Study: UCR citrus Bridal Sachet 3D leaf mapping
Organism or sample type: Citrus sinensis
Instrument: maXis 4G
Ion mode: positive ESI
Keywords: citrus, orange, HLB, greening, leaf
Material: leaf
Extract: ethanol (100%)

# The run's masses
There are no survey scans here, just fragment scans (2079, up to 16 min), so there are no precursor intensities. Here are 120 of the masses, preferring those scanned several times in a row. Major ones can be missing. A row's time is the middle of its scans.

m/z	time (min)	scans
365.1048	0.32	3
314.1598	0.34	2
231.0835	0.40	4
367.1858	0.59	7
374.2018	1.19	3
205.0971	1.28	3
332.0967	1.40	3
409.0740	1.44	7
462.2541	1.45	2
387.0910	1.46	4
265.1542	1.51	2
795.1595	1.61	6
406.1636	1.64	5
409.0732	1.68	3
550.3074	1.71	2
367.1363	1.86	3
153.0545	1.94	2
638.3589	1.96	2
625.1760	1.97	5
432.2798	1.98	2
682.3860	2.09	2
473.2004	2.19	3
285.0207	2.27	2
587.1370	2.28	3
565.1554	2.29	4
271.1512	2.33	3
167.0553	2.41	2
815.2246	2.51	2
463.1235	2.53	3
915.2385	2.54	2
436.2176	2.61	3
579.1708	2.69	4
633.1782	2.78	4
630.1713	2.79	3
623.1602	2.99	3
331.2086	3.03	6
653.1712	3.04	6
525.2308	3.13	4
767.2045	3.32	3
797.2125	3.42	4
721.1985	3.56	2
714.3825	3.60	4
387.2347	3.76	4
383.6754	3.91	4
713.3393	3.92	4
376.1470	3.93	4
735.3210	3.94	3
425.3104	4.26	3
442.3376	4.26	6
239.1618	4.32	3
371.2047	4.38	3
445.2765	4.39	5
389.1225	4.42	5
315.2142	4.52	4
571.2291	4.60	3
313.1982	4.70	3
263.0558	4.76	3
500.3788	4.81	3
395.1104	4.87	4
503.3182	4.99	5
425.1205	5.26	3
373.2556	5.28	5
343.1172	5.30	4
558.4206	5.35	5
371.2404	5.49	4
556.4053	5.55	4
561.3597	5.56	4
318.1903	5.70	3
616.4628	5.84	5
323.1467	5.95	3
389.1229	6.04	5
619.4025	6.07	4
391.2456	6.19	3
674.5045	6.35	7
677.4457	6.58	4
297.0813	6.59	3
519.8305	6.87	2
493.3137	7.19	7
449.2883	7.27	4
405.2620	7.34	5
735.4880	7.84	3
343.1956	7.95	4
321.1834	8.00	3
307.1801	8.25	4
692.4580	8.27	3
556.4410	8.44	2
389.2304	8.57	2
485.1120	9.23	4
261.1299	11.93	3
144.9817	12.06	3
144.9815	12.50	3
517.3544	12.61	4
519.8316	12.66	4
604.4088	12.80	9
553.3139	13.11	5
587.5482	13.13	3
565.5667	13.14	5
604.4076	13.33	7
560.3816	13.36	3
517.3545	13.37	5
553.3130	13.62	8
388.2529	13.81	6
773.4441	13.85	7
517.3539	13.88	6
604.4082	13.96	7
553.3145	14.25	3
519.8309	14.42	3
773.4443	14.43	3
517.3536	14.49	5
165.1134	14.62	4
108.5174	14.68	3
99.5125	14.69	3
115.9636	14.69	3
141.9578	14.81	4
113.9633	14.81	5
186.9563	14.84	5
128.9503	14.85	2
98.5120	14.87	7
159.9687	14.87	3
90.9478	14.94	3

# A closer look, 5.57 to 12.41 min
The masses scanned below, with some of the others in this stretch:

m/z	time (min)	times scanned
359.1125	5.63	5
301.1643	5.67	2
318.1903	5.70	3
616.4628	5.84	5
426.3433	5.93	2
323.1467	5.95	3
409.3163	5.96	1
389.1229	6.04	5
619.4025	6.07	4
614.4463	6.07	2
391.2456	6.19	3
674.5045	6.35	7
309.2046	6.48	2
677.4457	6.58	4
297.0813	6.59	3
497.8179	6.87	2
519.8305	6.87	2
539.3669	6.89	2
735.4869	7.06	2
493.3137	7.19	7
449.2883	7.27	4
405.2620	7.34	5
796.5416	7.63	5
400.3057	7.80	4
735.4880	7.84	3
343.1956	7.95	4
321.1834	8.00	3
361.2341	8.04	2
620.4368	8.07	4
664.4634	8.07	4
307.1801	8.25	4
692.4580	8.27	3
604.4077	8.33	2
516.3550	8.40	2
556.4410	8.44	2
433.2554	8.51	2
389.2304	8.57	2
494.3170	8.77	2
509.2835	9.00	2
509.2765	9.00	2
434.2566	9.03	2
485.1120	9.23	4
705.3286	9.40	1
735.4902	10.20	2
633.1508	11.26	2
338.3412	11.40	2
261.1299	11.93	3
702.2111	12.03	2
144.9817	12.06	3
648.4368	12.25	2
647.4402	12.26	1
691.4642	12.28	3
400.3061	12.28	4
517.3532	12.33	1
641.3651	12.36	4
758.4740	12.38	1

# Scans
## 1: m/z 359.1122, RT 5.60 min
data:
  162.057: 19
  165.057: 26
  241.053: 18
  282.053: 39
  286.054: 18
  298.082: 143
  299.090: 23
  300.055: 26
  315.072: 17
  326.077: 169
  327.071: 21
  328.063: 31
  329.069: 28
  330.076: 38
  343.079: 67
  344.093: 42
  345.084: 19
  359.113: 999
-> Likely formula C19H18O7 ([M+H]+, ion C19H19O7+). (p = 0.90). Class: Flavonoids.
Structure candidates for C19H18O7 [M+H]+, most likely first:
  24% COc1cc(OC)c2c(=O)c(O)c(-c3ccc(OC)c(OC)c3)oc2c1
  3% COc1ccc(-c2cc(=O)c3c(OC)c(OC)c(O)cc3o2)cc1OC
  73% none of these
Annotated peaks:
  359.113: C19H19O7+ precursor
  343.079: C18H15O7+ (loss of CH4)
  299.090: C17H15O5+ (loss of C2H4O2)

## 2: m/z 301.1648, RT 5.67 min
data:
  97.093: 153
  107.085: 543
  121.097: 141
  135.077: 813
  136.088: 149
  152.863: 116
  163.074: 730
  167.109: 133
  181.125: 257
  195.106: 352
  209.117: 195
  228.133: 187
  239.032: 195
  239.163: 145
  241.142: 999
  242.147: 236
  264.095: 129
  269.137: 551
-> Likely formula C15H24O6 ([M+H]+, ion C15H25O6+). (p = 0.92).
Annotated peaks:
  269.137: C14H21O5+ (loss of CH4O)
  241.142: C13H21O4+ (loss of C2H4O2)
  239.163: C14H23O3+ (loss of CH2O3)
  209.117: C12H17O3+ (loss of C3H8O3)
  163.074: C10H11O2+
  107.085: C8H11+

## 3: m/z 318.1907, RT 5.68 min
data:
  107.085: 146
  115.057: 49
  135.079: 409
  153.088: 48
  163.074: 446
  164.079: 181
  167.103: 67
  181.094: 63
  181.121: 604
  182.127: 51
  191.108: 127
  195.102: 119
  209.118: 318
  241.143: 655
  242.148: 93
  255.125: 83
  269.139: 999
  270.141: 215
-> Elutes with scan 2, and together they fit one molecule, C15H24O6, as [M+H]+ there and [M+NH4]+ here. So this ion is probably C15H28NO6+.
Annotated peaks:
  269.139: C14H21O5+
  241.143: C13H21O4+ (loss of C2H7NO2)
  209.118: C12H17O3+
  191.108: C12H15O2+
  181.121: C11H17O2+
  163.074: C10H11O2+
  135.079: C9H11O+
  107.085: C8H11+

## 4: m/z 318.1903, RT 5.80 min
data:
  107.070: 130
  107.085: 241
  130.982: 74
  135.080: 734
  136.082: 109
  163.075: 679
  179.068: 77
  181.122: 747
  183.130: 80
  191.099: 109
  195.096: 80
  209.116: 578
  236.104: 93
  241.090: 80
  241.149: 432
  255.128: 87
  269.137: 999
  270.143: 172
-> Appears at about the same time as scan 2, and the two masses fit one molecule, C15H24O6, as [M+H]+ there and [M+NH4]+ here. The ion is then C15H28NO6+.
Annotated peaks:
  269.137: C14H21O5+
  209.116: C12H17O3+
  181.122: C11H17O2+
  163.075: C10H11O2+
  135.080: C9H11O+
  107.085: C8H11+
  107.070: C4H11O3+

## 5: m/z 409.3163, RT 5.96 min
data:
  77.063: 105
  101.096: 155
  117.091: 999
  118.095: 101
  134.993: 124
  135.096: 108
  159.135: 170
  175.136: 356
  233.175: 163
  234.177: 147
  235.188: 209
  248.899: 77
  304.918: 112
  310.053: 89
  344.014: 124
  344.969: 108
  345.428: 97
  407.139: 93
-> Ion formula probably C21H45O7+. (p = 0.58).
Structure candidates for C21H44O7 [M+H]+, most likely first:
  11% CC(O)COC(C)COC(C)COC(C)COC(C)COC(C)COC(C)C (in silico)
  5% COCCOC(C)COC(C)COC(C)COC(C)COC(C)COC(C)C
  84% none of these
Annotated peaks:
  235.188: C12H27O4+
  233.175: C12H25O4+
  117.091: C6H13O2+
  101.096: C6H13O+

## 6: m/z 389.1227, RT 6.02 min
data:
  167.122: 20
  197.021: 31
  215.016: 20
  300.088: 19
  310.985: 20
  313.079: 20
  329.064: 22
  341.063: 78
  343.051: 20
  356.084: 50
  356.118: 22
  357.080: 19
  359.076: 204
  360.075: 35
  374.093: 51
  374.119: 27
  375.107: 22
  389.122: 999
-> Likely formula C20H20O8 ([M+H]+, ion C20H21O8+). (p = 0.91).
Structure candidates for C20H20O8 [M+H]+, most likely first:
  7% 5-Demethylnobiletin, COc1ccc(-c2cc(=O)c3c(O)c(OC)c(OC)c(OC)c3o2)cc1OC
  4% UNII-8YB4C23QVN, COc1ccc(-c2cc(=O)c3c(OC)c(OC)c(O)c(OC)c3o2)cc1OC
  89% none of these
Annotated peaks:
  389.122: C20H21O8+ precursor
  375.107: C19H19O8+ (loss of CH2)
  359.076: C18H15O8+ (loss of C2H6)
  341.063: C18H13O7+
  329.064: C17H13O7+ (loss of C3H8O)

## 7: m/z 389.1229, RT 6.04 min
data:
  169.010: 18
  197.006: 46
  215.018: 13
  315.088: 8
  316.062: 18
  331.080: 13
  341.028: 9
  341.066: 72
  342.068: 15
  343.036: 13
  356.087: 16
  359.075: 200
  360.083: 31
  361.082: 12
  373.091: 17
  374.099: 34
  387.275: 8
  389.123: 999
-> Tentative: 5-Demethylnobiletin (C20H20O8, [M+H]+), COc1ccc(-c2cc(=O)c3c(O)c(OC)c(OC)c(OC)c3o2)cc1OC, or a close isomer.
Annotated peaks:
  389.123: C20H21O8+ precursor
  373.091: C19H17O8+ (loss of CH4)
  359.075: C18H15O8+ (loss of C2H6)
  341.066: C18H13O7+
  331.080: C17H15O7+ (loss of C3H6O)
  215.018: C8H7O7+
  197.006: C8H5O6+

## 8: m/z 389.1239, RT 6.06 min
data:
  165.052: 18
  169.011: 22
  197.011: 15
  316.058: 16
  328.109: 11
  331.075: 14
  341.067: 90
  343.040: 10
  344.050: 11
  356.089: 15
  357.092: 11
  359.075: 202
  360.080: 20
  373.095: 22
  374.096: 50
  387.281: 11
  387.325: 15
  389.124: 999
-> 5-Demethylnobiletin, COc1ccc(-c2cc(=O)c3c(O)c(OC)c(OC)c(OC)c3o2)cc1OC or a close isomer (C20H20O8, [M+H]+). (p = 0.95). Class: Flavonoids.
Structure candidates for C20H20O8 [M+H]+, most likely first:
  41% 5-Demethylnobiletin, COc1ccc(-c2cc(=O)c3c(O)c(OC)c(OC)c(OC)c3o2)cc1OC
  7% UNII-8YB4C23QVN, COc1ccc(-c2cc(=O)c3c(OC)c(OC)c(O)c(OC)c3o2)cc1OC
  52% none of these
Annotated peaks:
  389.124: C20H21O8+ precursor
  359.075: C18H15O8+ (loss of C2H6)
  341.067: C18H13O7+

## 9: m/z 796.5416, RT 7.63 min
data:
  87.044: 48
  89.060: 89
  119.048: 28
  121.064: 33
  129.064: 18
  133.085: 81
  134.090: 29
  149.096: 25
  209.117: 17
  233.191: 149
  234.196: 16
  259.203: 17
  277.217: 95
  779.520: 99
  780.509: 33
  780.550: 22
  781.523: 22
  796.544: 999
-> Composition C40H78NO14+; not identified further. (p = 0.96).
Annotated peaks:
  796.544: C40H78NO14+ precursor
  780.509: C39H74NO14+ (loss of CH4)
  779.520: C40H75O14+ (loss of NH3)
  277.217: C18H29O2+
  259.203: C18H27O+
  233.191: C16H25O+
  209.117: C12H17O3+
  149.096: C10H13O+
  133.085: C6H13O3+
  121.064: C8H9O+
  119.048: C8H7O+
  89.060: C4H9O2+
  87.044: C4H7O2+

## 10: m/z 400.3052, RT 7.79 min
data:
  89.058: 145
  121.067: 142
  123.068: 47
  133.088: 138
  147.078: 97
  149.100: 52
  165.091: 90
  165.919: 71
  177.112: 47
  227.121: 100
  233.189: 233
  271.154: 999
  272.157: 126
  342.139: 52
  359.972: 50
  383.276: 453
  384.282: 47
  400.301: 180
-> Composition C22H42NO5+; not identified further. (p = 0.97).
Annotated peaks:
  400.301: C22H42NO5+ precursor
  383.276: C22H39O5+ (loss of NH3)
  271.154: C14H23O5+
  165.091: C10H13O2+
  147.078: C10H11O+

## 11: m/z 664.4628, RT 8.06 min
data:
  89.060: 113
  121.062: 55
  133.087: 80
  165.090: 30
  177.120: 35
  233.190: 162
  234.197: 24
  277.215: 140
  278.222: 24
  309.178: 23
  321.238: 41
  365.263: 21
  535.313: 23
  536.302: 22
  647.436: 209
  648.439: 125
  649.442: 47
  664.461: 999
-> Composition C34H66NO11+; not identified further. (p = 0.99).
Annotated peaks:
  664.461: C34H66NO11+ precursor
  647.436: C34H63O11+ (loss of NH3)
  536.302: C25H46NO11+
  535.313: C26H47O11+
  277.215: C18H29O2+
  233.190: C16H25O+
  165.090: C10H13O2+
  89.060: C4H9O2+

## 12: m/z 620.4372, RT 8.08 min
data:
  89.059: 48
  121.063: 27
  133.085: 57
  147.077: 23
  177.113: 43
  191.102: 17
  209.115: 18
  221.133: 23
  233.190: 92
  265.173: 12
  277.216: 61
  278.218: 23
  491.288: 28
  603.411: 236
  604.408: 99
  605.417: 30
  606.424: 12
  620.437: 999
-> Composition C32H62NO10+; not identified further. (p = 0.99).
Annotated peaks:
  620.437: C32H62NO10+ precursor
  606.424: C31H60NO10+ (loss of CH2)
  604.408: C31H58NO10+ (loss of CH4)
  603.411: C32H59O10+ (loss of NH3)
  491.288: C24H43O10+
  277.216: C18H29O2+
  233.190: C16H25O+
  221.133: C17H17+
  209.115: C12H17O3+
  133.085: C6H13O3+
  121.063: C8H9O+
  89.059: C4H9O2+

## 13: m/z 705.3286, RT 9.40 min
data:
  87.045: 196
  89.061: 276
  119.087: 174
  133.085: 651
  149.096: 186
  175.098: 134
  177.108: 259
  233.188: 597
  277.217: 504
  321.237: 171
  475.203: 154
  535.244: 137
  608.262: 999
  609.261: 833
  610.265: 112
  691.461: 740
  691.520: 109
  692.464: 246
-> Low-mass fragments fit 89.061 C4H9O2+, 87.045 C4H7O2+. Commonly read as 89.061 (polyethylene glycol unit), though other structures fit. No formula scored well. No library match.

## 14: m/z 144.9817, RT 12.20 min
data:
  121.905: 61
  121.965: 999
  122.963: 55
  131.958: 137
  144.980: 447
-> Likely inorganic or metal-containing ion. (p = 0.80)

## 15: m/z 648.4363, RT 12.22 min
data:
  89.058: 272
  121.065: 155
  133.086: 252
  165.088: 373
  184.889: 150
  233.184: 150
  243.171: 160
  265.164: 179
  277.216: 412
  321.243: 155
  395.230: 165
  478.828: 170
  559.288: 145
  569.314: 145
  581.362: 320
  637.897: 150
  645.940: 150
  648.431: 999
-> Ion formula probably C34H63O11+. What was isolated is the M+1 isotope of that ion.

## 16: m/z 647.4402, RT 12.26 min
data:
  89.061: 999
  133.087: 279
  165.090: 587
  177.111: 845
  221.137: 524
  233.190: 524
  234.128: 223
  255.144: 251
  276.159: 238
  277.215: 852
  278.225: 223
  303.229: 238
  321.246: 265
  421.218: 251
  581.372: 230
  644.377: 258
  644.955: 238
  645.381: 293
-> Ion formula probably C34H63O11+. A better scan would help confirm this. (p = 0.70).
Structure candidates for C34H62O11 [M+H]+, most likely first:
  9% Oxtoxynol-10, CC(C)(C)CC(C)(C)c1ccc(OCCOCCOCCOCCOCCOCCOCCOCCOCCOCCO)cc1
  9% CC(C)(C)c1ccc(OCCOCCOCCOCCOCCOCCOCCOCCOCCOCCO)c(C(C)(C)C)c1
  3% CCCCCCCCc1ccc(OCCOCCOCCOCCOCCOCCOCCOCCOCCOCCO)cc1
  3% CCCCCCCCc1ccc(C(O)COCCOCCOCCOCCOCCOCCOCCOCCOCCO)cc1
  3% CC(C)CCCCCc1ccc(OCCOCCOCCOCCOCCOCCOCCOCCOCCOCCO)cc1
  73% none of these
Annotated peaks:
  303.229: C20H31O2+
  277.215: C18H29O2+
  255.144: C10H23O7+
  233.190: C16H25O+
  221.137: C10H21O5+
  177.111: C8H17O4+
  165.090: C10H13O2+
  133.087: C6H13O3+
  89.061: C4H9O2+

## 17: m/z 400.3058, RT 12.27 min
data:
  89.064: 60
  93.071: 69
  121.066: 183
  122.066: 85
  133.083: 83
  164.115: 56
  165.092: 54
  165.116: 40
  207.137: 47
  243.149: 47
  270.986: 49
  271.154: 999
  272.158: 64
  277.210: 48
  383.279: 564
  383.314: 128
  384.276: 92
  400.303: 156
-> Tentatively Triton X-45(n=4), CC(C)(C)CC(C)(C)c1ccc(OCCOCCOCCOCCO)cc1 (C22H38O5, [M+NH4]+). (p = 0.66).
Structure candidates for C22H38O5 [M+NH4]+, most likely first:
  66% Triton X-45(n=4), CC(C)(C)CC(C)(C)c1ccc(OCCOCCOCCOCCO)cc1
  34% none of these
Annotated peaks:
  400.303: C22H42NO5+ precursor
  384.276: C21H38NO5+ (loss of CH4)
  383.279: C22H39O5+ (loss of NH3)
  271.154: C14H23O5+
  207.137: C13H19O2+
  165.092: C10H13O2+
  121.066: C8H9O+

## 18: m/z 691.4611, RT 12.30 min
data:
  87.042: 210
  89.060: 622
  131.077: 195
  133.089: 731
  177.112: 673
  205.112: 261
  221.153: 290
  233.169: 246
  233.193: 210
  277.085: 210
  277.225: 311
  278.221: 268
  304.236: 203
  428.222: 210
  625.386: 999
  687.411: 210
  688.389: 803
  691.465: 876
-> Ion formula probably C36H67O12+. A better scan would help confirm this. Some main peaks are unassigned, so the spectrum may be mixed.

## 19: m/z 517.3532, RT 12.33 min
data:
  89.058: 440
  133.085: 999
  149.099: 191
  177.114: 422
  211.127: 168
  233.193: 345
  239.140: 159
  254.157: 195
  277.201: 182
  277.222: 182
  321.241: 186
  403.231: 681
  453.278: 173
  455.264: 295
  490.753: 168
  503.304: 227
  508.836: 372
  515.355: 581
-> Ion formula probably C31H49O6+. A better scan would help confirm this. Some main peaks are unassigned, so the spectrum may be mixed.

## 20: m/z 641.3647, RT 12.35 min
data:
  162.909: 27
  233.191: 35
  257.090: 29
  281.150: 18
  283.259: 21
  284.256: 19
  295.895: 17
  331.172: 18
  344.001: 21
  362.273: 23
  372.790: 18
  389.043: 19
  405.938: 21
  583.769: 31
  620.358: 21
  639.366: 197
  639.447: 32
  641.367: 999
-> Composition C32H58KO10+; not identified further. Another ion of the same compound would help confirm this.

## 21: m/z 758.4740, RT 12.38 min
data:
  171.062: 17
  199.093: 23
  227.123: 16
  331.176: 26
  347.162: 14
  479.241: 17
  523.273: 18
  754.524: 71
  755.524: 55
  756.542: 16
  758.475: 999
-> Composition C32H72NO18+; not identified further. Another ion of the same compound would help confirm this.

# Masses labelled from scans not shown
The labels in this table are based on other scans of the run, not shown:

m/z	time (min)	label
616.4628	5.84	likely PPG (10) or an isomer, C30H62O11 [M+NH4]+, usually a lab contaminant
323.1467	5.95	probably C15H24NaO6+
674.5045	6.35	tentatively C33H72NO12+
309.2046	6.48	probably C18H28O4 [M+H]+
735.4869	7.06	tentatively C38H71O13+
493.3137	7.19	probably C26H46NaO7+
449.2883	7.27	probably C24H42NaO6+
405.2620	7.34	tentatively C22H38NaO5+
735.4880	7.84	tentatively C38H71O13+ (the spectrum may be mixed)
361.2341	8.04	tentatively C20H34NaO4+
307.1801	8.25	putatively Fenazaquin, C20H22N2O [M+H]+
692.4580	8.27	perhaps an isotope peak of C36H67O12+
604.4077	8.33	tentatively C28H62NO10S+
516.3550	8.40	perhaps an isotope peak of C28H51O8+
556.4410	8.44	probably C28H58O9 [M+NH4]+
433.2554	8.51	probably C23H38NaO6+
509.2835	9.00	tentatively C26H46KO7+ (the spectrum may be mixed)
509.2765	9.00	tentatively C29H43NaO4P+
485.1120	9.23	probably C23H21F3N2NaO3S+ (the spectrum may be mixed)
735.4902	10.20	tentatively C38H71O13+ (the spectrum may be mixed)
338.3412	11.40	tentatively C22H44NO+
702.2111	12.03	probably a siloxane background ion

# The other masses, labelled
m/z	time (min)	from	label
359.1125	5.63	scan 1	probably C19H18O7 [M+H]+
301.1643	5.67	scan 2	probably C15H24O6 [M+H]+
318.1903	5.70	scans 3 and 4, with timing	probably [M+NH4]+ of the molecule that gives 301.1643 (C15H24O6)
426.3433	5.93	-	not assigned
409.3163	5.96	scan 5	tentatively C21H45O7+
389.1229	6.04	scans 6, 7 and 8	5-Demethylnobiletin or an isomer, C20H20O8 [M+H]+
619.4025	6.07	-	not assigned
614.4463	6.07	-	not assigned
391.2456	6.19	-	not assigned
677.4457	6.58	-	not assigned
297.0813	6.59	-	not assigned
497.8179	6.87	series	likely a PEG-type polymer or detergent, one of a series with steps of C2H4O
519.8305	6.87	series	likely a PEG-type polymer or detergent, one of a series with steps of C2H4O
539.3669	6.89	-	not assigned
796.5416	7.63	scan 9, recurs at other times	C40H78NO14+ (perhaps background, or a peak's tail)
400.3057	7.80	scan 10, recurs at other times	C22H42NO5+ (perhaps background, or a peak's tail)
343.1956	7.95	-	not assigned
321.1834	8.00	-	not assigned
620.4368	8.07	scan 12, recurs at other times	C32H62NO10+ (perhaps background, or a peak's tail)
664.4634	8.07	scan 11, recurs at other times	C34H66NO11+ (perhaps background, or a peak's tail)
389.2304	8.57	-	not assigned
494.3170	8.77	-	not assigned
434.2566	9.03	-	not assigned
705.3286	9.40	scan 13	not assigned
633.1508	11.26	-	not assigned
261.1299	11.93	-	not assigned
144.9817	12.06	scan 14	probably an inorganic or metal-containing ion
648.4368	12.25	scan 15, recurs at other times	perhaps an isotope peak of C34H63O11+ (perhaps background, or a peak's tail)
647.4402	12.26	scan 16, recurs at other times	tentatively C34H63O11+ (perhaps background, or a peak's tail)
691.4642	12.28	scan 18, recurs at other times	tentatively C36H67O12+ (the spectrum may be mixed) (perhaps background, or a peak's tail)
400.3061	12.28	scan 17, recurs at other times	tentatively Triton X-45(n=4), C22H38O5 [M+NH4]+, usually a lab contaminant (perhaps background, or a peak's tail)
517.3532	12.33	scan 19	tentatively C31H49O6+ (the spectrum may be mixed)
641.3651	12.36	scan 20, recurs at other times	probably C32H58KO10+ (perhaps background, or a peak's tail)
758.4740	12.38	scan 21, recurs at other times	probably C32H72NO18+ (perhaps background, or a peak's tail)

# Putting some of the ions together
- At 5.67 min, 2 masses probably come from one molecule, C15H24O6: 301.1643 [M+H]+ and 318.1903 [M+NH4]+.